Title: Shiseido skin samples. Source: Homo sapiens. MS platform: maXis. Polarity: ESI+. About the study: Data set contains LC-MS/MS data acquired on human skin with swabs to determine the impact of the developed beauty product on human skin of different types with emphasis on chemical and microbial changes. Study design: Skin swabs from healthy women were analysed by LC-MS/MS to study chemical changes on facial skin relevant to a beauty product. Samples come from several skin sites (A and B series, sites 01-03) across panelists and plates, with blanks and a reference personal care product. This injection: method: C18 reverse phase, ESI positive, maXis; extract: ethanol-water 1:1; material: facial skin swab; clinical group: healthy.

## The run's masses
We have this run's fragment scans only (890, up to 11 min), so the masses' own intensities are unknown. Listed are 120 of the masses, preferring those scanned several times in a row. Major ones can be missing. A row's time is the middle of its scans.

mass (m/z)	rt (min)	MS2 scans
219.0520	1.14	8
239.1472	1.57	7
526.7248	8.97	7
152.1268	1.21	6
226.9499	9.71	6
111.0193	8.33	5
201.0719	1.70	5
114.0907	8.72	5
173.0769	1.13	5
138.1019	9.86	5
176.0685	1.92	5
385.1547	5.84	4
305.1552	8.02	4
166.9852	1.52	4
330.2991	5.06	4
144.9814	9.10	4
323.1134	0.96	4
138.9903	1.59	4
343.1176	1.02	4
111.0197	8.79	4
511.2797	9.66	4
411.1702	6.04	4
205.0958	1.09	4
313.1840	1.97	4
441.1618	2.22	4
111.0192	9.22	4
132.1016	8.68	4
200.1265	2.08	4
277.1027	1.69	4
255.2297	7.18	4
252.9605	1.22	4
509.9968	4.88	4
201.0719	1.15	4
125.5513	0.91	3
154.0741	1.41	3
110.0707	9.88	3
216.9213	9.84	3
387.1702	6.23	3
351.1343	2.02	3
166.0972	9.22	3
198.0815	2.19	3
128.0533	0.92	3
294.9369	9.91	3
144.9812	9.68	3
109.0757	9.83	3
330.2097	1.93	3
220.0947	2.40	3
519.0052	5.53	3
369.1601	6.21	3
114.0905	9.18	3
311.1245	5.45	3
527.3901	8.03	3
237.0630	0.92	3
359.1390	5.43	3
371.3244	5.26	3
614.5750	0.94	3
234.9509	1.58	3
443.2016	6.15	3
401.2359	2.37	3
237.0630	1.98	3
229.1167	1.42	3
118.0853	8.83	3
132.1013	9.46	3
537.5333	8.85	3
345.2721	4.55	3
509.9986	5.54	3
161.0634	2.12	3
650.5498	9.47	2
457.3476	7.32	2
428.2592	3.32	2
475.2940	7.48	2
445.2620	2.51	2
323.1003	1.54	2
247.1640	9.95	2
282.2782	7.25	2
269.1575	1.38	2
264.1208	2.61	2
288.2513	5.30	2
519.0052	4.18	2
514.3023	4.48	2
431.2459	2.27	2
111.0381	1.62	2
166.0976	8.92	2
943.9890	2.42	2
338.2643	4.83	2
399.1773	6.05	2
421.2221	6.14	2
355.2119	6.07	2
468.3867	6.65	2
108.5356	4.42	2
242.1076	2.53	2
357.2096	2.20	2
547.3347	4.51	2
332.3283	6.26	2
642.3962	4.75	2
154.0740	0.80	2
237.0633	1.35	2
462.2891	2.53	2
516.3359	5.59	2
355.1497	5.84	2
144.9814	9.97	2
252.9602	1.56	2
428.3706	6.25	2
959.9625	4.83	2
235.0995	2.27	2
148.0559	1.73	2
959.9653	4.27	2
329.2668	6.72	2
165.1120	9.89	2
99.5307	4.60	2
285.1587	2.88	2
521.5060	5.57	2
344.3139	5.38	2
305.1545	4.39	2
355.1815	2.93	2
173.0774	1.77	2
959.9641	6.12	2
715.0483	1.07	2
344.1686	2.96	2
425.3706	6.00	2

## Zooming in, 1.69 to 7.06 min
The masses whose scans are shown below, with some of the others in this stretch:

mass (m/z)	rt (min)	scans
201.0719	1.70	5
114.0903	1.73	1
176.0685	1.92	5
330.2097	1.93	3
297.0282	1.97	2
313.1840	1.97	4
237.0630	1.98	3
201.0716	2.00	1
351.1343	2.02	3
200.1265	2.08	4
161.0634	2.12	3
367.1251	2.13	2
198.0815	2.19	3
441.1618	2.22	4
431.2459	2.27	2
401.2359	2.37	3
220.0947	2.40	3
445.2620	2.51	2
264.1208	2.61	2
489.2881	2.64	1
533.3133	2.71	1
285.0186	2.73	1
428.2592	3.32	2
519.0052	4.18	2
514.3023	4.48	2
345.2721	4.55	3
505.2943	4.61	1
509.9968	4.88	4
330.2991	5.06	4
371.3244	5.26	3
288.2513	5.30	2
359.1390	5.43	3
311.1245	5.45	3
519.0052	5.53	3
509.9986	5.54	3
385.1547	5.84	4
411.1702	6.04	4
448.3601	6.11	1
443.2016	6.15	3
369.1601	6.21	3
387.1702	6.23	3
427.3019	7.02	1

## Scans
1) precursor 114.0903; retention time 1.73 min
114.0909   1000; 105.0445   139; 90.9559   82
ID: Ion formula probably C6H12NO+. Another ion of the same compound would help confirm this.

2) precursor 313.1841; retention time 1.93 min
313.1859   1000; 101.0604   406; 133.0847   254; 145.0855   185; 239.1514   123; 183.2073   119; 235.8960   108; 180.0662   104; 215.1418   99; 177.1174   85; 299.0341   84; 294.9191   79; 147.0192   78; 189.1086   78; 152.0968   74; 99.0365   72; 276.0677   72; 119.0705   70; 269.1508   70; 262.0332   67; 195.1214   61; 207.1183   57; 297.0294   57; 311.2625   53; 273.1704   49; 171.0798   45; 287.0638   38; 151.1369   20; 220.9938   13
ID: The ion is C13H29O8+. A better scan would help confirm this.

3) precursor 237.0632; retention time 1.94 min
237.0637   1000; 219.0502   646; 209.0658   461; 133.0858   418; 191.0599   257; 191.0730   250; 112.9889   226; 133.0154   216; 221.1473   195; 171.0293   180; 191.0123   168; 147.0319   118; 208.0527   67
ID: Ion formula probably C14H9N2O2+. A better scan would help confirm this.

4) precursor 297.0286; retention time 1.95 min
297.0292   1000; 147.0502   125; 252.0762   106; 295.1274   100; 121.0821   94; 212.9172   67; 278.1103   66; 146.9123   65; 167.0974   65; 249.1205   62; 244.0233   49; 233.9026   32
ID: Ion formula probably C13H10N2NaO3S+. Another ion of the same compound would help confirm this.

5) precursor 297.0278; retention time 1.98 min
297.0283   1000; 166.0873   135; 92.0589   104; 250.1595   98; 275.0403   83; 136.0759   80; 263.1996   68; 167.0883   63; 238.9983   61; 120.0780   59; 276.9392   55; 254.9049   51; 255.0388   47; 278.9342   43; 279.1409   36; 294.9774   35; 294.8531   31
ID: Ion formula probably C13H10N2NaO3S+. Another ion of the same compound would help confirm this.

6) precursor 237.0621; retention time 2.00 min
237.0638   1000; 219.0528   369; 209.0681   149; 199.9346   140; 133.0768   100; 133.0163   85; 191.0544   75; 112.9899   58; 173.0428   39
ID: Reads as metal adduct ion.

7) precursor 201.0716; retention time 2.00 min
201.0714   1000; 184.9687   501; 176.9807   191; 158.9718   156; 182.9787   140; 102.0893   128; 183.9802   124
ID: Reads as inorganic or metal-containing ion. A better scan would help confirm this.

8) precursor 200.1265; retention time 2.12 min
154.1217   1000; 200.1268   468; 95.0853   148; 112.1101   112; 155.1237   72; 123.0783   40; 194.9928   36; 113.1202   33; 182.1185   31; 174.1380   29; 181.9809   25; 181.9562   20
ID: Likely formula C10H17NO3 ([M+H]+, ion C10H18NO3+). Class: Carboxylic acids and derivatives. A better scan would help confirm this.
Fragment ions:
- 95.0853 C7H11+
- 154.1217 C9H16NO+
- 200.1268 C10H18NO3+ precursor

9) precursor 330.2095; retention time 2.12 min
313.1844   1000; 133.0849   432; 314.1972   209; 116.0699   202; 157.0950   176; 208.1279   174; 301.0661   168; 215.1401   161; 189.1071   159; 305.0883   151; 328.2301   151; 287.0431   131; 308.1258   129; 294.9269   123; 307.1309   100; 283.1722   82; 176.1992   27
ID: Neutral losses: NH3 to 313.1844. Small ions: 116.0699 C5H10NO2+. Ranked ion formulas (unconfirmed): C17H32NO3S+ 0.24.

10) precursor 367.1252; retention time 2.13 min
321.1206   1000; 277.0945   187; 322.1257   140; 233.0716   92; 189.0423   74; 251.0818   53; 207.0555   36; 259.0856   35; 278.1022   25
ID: Neutral losses: CH2O2 to 321.1206. Ranked ion formulas (unconfirmed): C18H18F3N2O3+ 0.17.

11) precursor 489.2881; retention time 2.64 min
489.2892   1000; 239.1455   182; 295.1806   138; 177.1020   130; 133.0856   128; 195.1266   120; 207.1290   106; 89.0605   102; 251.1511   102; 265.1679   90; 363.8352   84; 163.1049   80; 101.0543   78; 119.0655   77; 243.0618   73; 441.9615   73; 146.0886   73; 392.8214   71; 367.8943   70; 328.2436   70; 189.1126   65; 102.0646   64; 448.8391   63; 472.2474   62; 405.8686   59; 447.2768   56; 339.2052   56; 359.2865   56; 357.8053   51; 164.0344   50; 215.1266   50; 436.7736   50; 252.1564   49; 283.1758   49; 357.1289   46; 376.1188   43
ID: Ion formula probably C21H45O12+. A better scan would help confirm this.

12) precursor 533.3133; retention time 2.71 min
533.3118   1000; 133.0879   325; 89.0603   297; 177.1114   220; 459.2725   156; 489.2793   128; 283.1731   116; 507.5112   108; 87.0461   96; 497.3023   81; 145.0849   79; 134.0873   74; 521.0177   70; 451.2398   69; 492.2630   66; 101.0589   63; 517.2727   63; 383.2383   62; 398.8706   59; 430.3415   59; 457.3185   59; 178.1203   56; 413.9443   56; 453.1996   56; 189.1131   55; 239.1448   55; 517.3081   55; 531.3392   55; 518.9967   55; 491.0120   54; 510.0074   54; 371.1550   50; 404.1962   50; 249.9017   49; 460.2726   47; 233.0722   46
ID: Ion formula probably C23H49O13+. A better scan would help confirm this.

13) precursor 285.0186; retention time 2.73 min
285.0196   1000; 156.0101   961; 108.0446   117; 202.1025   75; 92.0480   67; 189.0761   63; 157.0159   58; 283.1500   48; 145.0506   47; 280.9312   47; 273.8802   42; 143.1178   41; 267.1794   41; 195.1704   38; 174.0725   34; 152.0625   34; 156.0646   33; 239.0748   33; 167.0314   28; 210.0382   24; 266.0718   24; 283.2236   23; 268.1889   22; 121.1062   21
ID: [M+H]+ of C10H9ClN4O2S, probably Sulfachloropyridazine, Nc1ccc(S(=O)(=O)Nc2ccc(Cl)nn2)cc1. Class: Benzene and substituted derivatives.
Ranked candidates for C10H9ClN4O2S [M+H]+:
- Sulfachloropyridazine, Nc1ccc(S(=O)(=O)Nc2ccc(Cl)nn2)cc1: 0.73
- Sulfaclozine, Nc1ccc(S(=O)(=O)Nc2cncc(Cl)n2)cc1: 0.09
- not listed: 0.18
Fragment ions:
- 92.0480 C6H6N+ (piece *c1ccc(N)cc1)
- 108.0446 C6H6NO+
- 145.0506 C7H5N4+
- 189.0761 C9H9N4O+
- 285.0196 C10H10ClN4O2S+ precursor

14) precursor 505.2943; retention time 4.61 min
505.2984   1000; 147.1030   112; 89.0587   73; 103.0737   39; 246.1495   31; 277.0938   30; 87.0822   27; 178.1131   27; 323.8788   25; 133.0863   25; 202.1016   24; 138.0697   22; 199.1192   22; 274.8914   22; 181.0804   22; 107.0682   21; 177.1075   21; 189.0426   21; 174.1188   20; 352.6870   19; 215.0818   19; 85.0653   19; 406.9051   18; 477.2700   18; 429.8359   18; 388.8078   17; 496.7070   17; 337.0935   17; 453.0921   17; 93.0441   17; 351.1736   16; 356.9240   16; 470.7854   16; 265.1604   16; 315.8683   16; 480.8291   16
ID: Small ions: 89.0587 C4H9O2+, 87.0822 C5H11O+.

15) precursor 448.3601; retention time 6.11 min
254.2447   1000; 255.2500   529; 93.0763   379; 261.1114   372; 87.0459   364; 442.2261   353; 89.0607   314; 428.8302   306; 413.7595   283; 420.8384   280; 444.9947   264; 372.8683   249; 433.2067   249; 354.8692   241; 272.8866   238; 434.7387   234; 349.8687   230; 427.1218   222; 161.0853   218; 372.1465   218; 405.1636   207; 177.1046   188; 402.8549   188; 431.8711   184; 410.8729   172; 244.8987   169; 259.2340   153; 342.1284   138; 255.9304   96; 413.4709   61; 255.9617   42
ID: Small ions: 89.0607 C4H9O2+, 87.0459 C4H7O2+.

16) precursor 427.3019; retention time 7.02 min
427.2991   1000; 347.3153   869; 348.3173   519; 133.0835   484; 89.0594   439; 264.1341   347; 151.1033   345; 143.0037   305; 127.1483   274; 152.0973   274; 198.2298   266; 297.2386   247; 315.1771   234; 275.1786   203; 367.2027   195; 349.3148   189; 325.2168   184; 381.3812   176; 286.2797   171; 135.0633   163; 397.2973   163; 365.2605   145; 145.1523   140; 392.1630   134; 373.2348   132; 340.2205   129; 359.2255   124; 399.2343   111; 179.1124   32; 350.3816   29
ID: Neutral losses: C2H8NO4P to 286.2797. Small ions: 127.1483 C9H19+, 89.0594 C4H9O2+.

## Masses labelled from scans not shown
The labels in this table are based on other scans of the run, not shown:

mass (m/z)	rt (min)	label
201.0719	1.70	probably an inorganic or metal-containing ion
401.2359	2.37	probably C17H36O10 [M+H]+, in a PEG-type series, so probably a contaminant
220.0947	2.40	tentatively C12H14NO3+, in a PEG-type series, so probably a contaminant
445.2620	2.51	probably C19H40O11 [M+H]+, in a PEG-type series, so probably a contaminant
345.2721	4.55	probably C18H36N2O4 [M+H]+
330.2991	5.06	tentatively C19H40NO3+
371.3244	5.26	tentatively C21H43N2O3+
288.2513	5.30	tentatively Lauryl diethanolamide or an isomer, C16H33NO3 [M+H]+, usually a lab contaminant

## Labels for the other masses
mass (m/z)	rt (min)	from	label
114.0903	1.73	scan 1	tentatively C6H12NO+
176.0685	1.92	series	probably a PEG-type polymer or detergent, in a series with steps of C2H4O
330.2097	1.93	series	probably a PEG-type polymer or detergent, in a series with steps of C2H4O
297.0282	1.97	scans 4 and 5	tentatively C13H10N2NaO3S+
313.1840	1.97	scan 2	probably C13H29O8+, in a PEG-type series, so probably a contaminant
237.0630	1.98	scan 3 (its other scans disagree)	tentatively C14H9N2O2+
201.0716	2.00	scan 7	probably an inorganic or metal-containing ion
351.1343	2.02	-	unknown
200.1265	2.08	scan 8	probably C10H17NO3 [M+H]+
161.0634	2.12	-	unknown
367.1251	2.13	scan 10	unknown
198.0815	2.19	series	probably a PEG-type polymer or detergent, in a series with steps of C2H4O
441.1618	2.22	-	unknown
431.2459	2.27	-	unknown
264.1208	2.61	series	probably a PEG-type polymer or detergent, in a series with steps of C2H4O
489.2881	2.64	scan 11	tentatively C21H45O12+, in a PEG-type series, so probably a contaminant
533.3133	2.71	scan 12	tentatively C23H49O13+, in a PEG-type series, so probably a contaminant
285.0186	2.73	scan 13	likely Sulfachloropyridazine, C10H9ClN4O2S [M+H]+, often an added standard
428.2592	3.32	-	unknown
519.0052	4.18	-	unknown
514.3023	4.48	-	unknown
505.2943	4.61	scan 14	unknown
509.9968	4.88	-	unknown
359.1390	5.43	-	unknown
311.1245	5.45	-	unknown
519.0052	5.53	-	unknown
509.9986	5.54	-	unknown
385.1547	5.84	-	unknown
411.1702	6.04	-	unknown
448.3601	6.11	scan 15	unknown
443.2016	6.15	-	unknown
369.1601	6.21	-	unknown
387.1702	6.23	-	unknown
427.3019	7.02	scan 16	unknown